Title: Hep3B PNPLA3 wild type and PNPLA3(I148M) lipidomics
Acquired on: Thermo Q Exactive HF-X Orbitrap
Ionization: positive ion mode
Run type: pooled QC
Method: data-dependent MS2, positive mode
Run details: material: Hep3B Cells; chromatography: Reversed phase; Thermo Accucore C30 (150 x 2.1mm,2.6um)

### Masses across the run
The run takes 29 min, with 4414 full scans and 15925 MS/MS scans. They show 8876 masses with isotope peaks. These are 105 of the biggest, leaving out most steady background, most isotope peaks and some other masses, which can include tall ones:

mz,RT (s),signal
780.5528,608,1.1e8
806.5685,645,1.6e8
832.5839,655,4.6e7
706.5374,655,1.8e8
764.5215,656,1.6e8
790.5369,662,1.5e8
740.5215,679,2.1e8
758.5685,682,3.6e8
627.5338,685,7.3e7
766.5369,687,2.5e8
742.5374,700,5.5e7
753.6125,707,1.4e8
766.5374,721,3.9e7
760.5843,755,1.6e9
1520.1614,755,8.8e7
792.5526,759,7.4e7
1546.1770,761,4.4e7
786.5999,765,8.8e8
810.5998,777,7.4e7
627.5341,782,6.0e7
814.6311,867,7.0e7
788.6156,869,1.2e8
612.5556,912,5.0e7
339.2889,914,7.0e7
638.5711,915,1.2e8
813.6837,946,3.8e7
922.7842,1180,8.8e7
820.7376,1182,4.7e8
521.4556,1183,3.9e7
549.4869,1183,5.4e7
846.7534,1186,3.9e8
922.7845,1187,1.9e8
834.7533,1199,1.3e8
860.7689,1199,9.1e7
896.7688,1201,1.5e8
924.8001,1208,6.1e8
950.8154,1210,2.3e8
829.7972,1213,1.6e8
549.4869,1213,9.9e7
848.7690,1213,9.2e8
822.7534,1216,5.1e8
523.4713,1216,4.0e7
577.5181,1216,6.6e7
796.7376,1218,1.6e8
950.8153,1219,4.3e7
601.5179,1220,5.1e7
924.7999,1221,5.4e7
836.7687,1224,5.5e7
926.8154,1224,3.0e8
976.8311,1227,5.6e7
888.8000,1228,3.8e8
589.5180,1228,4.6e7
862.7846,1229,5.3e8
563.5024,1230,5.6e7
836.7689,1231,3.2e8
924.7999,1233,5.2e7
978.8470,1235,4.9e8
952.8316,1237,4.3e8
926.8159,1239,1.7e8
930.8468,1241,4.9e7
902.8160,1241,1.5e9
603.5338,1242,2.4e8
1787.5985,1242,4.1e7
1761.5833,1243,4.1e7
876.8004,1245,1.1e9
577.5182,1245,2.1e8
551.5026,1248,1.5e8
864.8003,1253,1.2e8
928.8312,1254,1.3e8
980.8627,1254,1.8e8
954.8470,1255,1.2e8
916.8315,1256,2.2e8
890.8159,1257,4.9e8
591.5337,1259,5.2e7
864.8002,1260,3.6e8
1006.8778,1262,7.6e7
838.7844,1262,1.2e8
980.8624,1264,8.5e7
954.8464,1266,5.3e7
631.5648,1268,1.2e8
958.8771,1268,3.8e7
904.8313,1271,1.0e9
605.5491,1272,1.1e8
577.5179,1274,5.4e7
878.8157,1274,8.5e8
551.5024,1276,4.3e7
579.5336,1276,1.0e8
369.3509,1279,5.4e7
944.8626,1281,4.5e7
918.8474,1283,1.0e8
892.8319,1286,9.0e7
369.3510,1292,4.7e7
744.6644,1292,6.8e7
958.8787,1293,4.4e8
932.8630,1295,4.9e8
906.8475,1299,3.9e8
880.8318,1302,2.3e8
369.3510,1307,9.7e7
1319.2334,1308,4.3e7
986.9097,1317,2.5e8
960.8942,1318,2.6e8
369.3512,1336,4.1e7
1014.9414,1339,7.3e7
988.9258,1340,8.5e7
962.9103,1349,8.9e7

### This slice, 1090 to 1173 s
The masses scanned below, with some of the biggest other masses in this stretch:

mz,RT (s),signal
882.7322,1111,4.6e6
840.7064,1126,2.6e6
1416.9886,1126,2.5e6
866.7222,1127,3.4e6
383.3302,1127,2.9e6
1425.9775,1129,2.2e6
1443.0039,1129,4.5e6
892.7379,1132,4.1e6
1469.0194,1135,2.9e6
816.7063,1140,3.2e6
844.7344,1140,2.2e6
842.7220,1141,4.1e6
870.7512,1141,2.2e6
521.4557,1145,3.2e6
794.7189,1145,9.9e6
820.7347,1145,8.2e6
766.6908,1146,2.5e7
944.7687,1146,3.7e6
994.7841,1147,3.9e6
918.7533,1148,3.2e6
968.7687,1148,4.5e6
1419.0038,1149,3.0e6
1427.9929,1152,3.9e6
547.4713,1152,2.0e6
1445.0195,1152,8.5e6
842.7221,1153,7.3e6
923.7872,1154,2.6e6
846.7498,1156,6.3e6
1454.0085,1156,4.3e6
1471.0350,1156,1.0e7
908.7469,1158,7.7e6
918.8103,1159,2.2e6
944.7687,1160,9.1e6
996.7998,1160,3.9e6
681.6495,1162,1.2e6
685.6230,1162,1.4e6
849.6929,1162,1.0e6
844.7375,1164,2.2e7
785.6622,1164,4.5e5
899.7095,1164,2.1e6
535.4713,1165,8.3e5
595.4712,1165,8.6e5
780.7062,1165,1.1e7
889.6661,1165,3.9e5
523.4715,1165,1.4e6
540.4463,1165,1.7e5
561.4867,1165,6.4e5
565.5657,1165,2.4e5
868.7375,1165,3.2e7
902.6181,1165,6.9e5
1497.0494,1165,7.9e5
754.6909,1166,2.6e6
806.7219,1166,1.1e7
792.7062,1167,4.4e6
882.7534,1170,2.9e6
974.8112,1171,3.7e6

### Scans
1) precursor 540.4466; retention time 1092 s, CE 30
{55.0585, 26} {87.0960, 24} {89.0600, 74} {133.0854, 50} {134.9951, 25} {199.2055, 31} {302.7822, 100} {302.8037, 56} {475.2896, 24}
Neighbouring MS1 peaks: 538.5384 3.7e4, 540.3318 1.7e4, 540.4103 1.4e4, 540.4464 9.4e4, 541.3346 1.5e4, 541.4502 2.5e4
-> Best ion formula, uncertain: C28H62NO8+. The call may need more than this one scan. Much of the strong signal is not assigned to this ion.

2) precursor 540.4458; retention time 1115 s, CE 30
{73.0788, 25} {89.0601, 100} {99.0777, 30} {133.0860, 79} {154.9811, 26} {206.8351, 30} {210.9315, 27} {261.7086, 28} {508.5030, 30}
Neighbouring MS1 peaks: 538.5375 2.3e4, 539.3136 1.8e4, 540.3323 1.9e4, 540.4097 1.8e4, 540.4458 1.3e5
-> Best ion formula, uncertain: C28H62NO8+.

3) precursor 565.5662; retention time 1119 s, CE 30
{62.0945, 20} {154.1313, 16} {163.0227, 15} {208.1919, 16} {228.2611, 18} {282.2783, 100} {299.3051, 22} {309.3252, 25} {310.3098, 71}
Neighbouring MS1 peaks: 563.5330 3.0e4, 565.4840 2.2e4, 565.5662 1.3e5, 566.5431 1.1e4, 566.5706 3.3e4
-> Best ion formula, uncertain: C36H73N2O2+. The call may need more than this one scan.

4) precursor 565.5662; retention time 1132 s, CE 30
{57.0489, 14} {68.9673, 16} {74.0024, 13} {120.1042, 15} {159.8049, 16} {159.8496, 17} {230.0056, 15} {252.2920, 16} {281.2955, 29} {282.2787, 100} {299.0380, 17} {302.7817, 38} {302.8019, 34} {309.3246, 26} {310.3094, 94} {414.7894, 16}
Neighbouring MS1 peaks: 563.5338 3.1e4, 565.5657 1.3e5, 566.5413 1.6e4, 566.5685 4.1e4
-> Best ion formula, uncertain: C36H73N2O2+. The call may need more than this one scan.

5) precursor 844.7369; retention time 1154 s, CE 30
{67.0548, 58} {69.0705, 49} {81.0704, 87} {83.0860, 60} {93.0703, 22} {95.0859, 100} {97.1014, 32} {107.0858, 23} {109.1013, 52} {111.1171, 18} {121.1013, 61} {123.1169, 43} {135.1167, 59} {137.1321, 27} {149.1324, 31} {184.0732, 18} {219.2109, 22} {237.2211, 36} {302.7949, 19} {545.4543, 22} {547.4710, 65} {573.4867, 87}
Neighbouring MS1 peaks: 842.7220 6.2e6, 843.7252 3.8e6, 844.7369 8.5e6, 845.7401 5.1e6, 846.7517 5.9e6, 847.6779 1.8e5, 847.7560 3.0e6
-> Lipid: TG 50:4 (C53H94O6, [M+NH4]+).
Peak formulas, by exact mass:
  67.0548 C5H7+
  69.0705 C5H9+
  81.0704 C6H9+
  83.0860 C6H11+
  93.0703 C7H9+
  95.0859 C7H11+
  97.1014 C7H13+
  107.0858 C8H11+
  109.1013 C8H13+
  111.1171 C8H15+
  121.1013 C9H13+
  123.1169 C9H15+
  135.1167 C10H15+
  137.1321 C10H17+
  149.1324 C11H17+
  219.2109 C16H27+
  237.2211 C16H29O+

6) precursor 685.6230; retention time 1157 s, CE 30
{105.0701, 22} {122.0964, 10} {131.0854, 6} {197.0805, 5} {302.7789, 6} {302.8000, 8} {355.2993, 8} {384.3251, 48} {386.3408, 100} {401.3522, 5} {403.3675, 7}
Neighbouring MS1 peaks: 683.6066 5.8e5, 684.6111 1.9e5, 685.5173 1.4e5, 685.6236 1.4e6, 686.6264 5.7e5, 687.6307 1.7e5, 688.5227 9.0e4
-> Best ion formula, uncertain: C44H81N2O3+.

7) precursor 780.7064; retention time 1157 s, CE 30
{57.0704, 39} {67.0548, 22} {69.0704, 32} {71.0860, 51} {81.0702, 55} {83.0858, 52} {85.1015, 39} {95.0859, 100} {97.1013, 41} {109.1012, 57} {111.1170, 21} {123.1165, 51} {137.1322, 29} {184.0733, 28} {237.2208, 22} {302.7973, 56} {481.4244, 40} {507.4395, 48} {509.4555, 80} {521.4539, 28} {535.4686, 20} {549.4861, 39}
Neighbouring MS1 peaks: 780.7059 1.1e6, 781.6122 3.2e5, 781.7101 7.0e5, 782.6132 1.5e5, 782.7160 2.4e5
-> [M+NH4]+ of TG 45:1, C48H90O6 (rule-based lipid annotation).
Peak formulas, by exact mass:
  57.0704 C4H9+
  67.0548 C5H7+
  69.0704 C5H9+
  71.0860 C5H11+
  81.0702 C6H9+
  83.0858 C6H11+
  85.1015 C6H13+
  95.0859 C7H11+
  97.1013 C7H13+
  109.1012 C8H13+
  111.1170 C8H15+
  123.1165 C9H15+
  137.1322 C10H17+

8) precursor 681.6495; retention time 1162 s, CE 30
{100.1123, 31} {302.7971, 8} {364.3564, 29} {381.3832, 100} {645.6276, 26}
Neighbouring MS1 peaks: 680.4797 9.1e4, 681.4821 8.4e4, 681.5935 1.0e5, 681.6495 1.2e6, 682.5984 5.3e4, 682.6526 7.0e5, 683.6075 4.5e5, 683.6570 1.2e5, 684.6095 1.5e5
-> Ion formula C42H85N2O4+; adduct and structure open.

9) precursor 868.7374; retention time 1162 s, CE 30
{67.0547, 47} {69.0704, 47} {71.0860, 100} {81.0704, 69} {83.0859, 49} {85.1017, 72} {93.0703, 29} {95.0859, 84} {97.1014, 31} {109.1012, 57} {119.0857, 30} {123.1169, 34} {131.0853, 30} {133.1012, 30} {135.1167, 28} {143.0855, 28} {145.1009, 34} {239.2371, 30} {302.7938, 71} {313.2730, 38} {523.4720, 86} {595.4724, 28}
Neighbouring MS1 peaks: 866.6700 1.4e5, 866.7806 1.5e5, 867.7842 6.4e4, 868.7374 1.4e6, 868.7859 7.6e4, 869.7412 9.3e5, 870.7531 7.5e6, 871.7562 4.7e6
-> C55H98NO6+; most likely C55H94O6 as [M+NH4]+. No structure assigned. Estimated probability 0.95. Class: Glycerolipids.
Peak formulas, by exact mass:
  67.0547 C5H7+
  69.0704 C5H9+
  71.0860 C5H11+
  81.0704 C6H9+
  83.0859 C6H11+
  85.1017 C6H13+
  93.0703 C7H9+
  95.0859 C7H11+
  97.1014 C7H13+
  109.1012 C8H13+
  119.0857 C9H11+
  123.1169 C9H15+
  131.0853 C10H11+
  133.1012 C10H13+
  135.1167 C10H15+
  143.0855 C11H11+
  145.1009 C11H13+
  239.2371 C16H31O+
  523.4720 C33H63O4+
  595.4724 C39H63O4+

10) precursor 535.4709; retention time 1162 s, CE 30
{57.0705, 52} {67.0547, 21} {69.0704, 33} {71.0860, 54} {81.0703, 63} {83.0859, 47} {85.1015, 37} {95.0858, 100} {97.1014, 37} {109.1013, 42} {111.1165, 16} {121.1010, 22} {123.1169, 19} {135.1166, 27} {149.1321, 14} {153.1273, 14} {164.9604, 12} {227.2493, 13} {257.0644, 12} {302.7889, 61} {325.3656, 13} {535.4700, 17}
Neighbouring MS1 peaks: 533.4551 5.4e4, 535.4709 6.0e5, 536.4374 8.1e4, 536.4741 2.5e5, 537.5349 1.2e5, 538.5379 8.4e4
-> C34H63O4+; most likely C34H64O5 as [M+H-H2O]+. No structure assigned. Estimated probability 0.78. Class: Glycerolipids.
Peak formulas, by exact mass:
  57.0705 C4H9+
  67.0547 C5H7+
  69.0704 C5H9+
  71.0860 C5H11+
  81.0703 C6H9+
  83.0859 C6H11+
  85.1015 C6H13+
  95.0858 C7H11+
  97.1014 C7H13+
  109.1013 C8H13+
  111.1165 C8H15+
  121.1010 C9H13+
  123.1169 C9H15+
  135.1166 C10H15+
  149.1321 C11H17+
  153.1273 C10H17O+
  535.4700 C34H63O4+ precursor

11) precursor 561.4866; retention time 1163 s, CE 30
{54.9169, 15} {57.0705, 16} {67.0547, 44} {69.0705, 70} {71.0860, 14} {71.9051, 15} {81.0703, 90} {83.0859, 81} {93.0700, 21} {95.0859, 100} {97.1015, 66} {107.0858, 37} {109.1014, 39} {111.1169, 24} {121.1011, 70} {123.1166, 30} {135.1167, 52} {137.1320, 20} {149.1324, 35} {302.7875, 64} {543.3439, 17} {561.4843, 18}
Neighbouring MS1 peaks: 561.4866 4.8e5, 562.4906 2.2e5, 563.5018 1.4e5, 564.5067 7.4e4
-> Best ion formula, uncertain: C36H65O4+.
Peak formulas, by exact mass:
  57.0705 C4H9+
  67.0547 C5H7+
  69.0705 C5H9+
  71.0860 C5H11+
  81.0703 C6H9+
  83.0859 C6H11+
  93.0700 C7H9+
  95.0859 C7H11+
  97.1015 C7H13+
  107.0858 C8H11+
  109.1014 C8H13+
  111.1169 C8H15+
  121.1011 C9H13+
  123.1166 C9H15+
  135.1167 C10H15+
  137.1320 C10H17+
  149.1324 C11H17+
  561.4843 C36H65O4+ precursor

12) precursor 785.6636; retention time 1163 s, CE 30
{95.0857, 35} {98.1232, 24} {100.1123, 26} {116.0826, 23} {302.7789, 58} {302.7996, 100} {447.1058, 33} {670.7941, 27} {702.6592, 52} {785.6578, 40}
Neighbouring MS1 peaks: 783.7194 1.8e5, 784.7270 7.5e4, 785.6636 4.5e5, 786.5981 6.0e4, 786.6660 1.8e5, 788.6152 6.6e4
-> Elutes with scan 7, and the two masses fit one molecule, C48H90O6, as [M+NH4]+ there and [M+Na]+ here. So this ion is probably C48H90NaO6+.

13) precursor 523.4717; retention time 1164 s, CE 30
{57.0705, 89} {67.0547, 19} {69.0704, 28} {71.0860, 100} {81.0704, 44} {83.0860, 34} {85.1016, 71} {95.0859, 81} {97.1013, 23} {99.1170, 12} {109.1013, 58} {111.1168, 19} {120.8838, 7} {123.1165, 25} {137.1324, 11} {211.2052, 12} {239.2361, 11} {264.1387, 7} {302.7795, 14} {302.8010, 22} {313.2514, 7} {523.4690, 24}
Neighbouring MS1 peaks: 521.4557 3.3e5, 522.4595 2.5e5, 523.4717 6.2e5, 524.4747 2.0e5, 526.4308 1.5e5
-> C33H63O4+; most likely C33H64O5 as [M+H-H2O]+. No structure assigned. Estimated probability 0.94.
Peak formulas, by exact mass:
  57.0705 C4H9+
  67.0547 C5H7+
  69.0704 C5H9+
  71.0860 C5H11+
  81.0704 C6H9+
  83.0860 C6H11+
  85.1016 C6H13+
  95.0859 C7H11+
  97.1013 C7H13+
  99.1170 C7H15+
  109.1013 C8H13+
  111.1168 C8H15+
  123.1165 C9H15+
  137.1324 C10H17+
  211.2052 C14H27O+
  523.4690 C33H63O4+ precursor

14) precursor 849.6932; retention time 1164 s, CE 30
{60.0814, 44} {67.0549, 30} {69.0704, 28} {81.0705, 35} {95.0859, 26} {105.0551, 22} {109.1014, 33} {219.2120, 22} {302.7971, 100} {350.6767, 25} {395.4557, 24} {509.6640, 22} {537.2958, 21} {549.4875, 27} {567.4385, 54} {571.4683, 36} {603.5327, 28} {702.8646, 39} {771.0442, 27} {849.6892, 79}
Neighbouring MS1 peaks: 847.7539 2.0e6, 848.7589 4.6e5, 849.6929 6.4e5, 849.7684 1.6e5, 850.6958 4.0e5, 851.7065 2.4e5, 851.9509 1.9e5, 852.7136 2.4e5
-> Elutes with scan 5, and the two masses fit one molecule, C53H94O6, as [M+NH4]+ there and [M+Na]+ here. Without that clue: No confident formula. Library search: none.

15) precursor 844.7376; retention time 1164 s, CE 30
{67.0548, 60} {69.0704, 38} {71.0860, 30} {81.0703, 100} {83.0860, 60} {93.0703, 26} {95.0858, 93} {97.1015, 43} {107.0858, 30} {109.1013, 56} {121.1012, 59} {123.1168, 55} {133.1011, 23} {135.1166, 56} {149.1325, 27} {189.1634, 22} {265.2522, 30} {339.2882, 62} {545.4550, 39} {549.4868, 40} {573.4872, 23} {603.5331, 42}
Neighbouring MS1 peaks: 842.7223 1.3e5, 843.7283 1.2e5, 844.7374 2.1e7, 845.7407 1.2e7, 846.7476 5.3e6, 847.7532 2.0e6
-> Level 3: TG 50:4 | C53H94O6 | [M+NH4]+.
Peak formulas, by exact mass:
  67.0548 C5H7+
  69.0704 C5H9+
  71.0860 C5H11+
  81.0703 C6H9+
  83.0860 C6H11+
  93.0703 C7H9+
  95.0858 C7H11+
  97.1015 C7H13+
  107.0858 C8H11+
  109.1013 C8H13+
  121.1012 C9H13+
  123.1168 C9H15+
  133.1011 C10H13+
  135.1166 C10H15+
  149.1325 C11H17+
  189.1634 C14H21+
  265.2522 C18H33O+

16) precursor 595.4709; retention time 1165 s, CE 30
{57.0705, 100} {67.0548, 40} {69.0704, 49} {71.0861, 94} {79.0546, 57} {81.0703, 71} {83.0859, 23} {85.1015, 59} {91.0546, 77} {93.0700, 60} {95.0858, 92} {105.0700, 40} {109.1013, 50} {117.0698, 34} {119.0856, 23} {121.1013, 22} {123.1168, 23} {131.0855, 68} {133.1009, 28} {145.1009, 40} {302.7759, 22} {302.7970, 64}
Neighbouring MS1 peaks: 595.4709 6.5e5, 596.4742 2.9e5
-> Appears at about the same time as scan 9, whose fragments include this mass, so it may be a piece broken off in the ion source. From this scan alone: Ion formula C39H63O4+; adduct and structure open. Estimated probability 0.90.
Peak formulas, by exact mass:
  57.0705 C4H9+
  67.0548 C5H7+
  69.0704 C5H9+
  71.0861 C5H11+
  79.0546 C6H7+
  81.0703 C6H9+
  83.0859 C6H11+
  85.1015 C6H13+
  91.0546 C7H7+
  93.0700 C7H9+
  95.0858 C7H11+
  105.0700 C8H9+
  109.1013 C8H13+
  117.0698 C9H9+
  119.0856 C9H11+
  121.1013 C9H13+
  123.1168 C9H15+
  131.0855 C10H11+
  133.1009 C10H13+
  145.1009 C11H13+

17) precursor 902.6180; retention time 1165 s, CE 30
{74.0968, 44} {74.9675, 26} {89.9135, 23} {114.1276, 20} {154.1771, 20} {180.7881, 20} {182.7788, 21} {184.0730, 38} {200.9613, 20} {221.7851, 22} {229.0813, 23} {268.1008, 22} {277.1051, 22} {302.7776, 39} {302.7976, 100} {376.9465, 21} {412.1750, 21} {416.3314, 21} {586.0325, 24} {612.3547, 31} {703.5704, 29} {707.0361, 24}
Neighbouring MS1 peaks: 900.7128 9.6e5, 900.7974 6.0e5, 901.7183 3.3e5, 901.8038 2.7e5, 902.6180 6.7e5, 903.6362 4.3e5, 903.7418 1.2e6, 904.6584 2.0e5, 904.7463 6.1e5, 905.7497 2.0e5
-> No confident formula. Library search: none.

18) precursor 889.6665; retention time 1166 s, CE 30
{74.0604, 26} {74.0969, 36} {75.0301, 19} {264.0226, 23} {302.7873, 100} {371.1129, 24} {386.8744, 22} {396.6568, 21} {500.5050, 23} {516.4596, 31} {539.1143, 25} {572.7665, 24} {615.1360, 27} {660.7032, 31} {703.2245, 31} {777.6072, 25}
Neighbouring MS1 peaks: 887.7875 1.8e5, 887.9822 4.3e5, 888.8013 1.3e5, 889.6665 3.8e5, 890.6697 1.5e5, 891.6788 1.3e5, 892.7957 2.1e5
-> Elutes with scan 9, and together they fit one molecule, C55H94O6, as [M+NH4]+ there and [M+K]+ here. The ion is then C55H94KO6+.

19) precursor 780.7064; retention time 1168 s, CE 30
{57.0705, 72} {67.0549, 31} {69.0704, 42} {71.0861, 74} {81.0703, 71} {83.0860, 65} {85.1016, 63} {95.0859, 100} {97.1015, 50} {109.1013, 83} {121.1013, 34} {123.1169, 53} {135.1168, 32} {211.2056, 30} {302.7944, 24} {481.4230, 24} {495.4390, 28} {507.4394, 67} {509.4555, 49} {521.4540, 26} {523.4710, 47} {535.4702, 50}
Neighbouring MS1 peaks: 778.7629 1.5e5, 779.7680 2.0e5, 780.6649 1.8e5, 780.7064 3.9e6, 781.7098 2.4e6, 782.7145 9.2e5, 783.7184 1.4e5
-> triacylglycerol; TG 45:1; C48H90O6; [M+NH4]+.
Peak formulas, by exact mass:
  57.0705 C4H9+
  67.0549 C5H7+
  69.0704 C5H9+
  71.0861 C5H11+
  81.0703 C6H9+
  83.0860 C6H11+
  85.1016 C6H13+
  95.0859 C7H11+
  97.1015 C7H13+
  109.1013 C8H13+
  121.1013 C9H13+
  123.1169 C9H15+
  135.1168 C10H15+
  211.2056 C14H27O+

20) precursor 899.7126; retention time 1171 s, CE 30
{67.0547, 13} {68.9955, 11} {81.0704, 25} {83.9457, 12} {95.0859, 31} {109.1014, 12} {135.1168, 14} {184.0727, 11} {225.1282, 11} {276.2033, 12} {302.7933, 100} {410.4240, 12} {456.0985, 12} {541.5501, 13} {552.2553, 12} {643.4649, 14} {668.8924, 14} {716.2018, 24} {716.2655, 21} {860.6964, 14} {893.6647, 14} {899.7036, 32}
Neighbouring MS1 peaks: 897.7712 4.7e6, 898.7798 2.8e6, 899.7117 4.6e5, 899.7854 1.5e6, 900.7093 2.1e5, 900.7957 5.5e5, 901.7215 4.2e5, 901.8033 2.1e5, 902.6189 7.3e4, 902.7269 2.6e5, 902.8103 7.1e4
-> No confident formula. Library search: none. The spectrum may be mixed.

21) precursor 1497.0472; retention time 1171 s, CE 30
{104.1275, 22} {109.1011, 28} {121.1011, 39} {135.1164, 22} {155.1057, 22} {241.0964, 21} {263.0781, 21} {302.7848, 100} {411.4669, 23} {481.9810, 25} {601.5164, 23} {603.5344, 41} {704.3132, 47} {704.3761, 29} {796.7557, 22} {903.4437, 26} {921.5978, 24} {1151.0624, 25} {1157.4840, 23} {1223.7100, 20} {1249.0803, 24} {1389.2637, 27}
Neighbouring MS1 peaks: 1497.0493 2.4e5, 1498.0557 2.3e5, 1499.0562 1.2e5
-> No confident formula. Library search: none.

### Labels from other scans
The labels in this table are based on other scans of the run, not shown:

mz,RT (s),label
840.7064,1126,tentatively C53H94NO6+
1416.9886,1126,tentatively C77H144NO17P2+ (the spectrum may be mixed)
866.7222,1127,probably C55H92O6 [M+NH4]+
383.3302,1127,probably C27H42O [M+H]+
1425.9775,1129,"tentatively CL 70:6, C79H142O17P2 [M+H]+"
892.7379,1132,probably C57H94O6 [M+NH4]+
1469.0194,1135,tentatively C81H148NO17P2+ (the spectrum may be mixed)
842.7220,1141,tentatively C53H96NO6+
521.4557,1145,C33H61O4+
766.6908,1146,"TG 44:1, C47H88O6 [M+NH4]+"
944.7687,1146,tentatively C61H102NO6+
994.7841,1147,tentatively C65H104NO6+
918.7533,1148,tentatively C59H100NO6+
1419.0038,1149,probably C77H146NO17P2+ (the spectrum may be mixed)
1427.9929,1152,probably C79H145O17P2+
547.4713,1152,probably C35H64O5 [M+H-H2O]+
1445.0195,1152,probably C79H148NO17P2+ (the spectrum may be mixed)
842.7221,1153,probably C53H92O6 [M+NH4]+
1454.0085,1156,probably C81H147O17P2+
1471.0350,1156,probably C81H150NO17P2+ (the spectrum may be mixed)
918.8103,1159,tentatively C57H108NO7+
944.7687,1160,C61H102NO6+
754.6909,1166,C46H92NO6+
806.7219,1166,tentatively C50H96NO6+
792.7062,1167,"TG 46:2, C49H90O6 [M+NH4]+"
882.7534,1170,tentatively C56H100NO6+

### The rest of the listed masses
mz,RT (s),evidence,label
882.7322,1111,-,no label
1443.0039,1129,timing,probably [M+NH4]+ of the molecule that gives 1425.9775 (tentatively CL 70:6)
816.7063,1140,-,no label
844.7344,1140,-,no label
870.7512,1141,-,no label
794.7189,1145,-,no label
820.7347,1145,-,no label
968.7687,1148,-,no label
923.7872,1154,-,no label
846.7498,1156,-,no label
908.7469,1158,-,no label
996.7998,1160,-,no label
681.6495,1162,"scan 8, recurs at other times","probably C42H85N2O4+ (perhaps background, or a peak's tail)"
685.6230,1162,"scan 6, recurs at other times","tentatively C44H81N2O3+ (perhaps background, or a peak's tail)"
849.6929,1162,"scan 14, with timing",probably [M+Na]+ of the molecule that gives 844.7375 (TG 50:4)
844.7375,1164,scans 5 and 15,"TG 50:4, C53H94O6 [M+NH4]+"
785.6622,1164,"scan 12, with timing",probably [M+Na]+ of the molecule that gives 780.7062 (TG 45:1)
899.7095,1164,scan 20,no label
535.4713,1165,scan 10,probably C34H64O5 [M+H-H2O]+
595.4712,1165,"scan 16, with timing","C39H63O4+, probably an in-source fragment of the molecule that gives 868.7375 (C55H94O6)"
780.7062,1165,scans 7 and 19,"TG 45:1, C48H90O6 [M+NH4]+"
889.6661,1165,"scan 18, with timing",probably [M+K]+ of the molecule that gives 868.7375 (C55H94O6)
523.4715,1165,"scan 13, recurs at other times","probably C33H64O5 [M+H-H2O]+ (perhaps background, or a peak's tail)"
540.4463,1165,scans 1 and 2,tentatively C28H62NO8+ (the spectrum may be mixed)
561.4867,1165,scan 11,tentatively C36H65O4+
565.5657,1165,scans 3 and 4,tentatively C36H73N2O2+
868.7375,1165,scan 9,probably C55H94O6 [M+NH4]+
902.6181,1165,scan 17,no label
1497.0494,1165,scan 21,no label
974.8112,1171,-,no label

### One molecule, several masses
- At 1129 s, 2 masses probably come from one molecule, tentatively CL 70:6 (C79H142O17P2): 1425.9775 [M+H]+ and 1443.0039 [M+NH4]+.
- At 1164 s, 2 masses probably come from one molecule, TG 50:4 (C53H94O6): 844.7375 [M+NH4]+ and 849.6929 [M+Na]+.
- At 1165 s, 2 masses probably come from one molecule, TG 45:1 (C48H90O6): 780.7062 [M+NH4]+ and 785.6622 [M+Na]+.
- At 1165 s, 3 masses probably come from one molecule, C55H94O6: 868.7375 [M+NH4]+, 889.6661 [M+K]+ and 595.4712 fragment.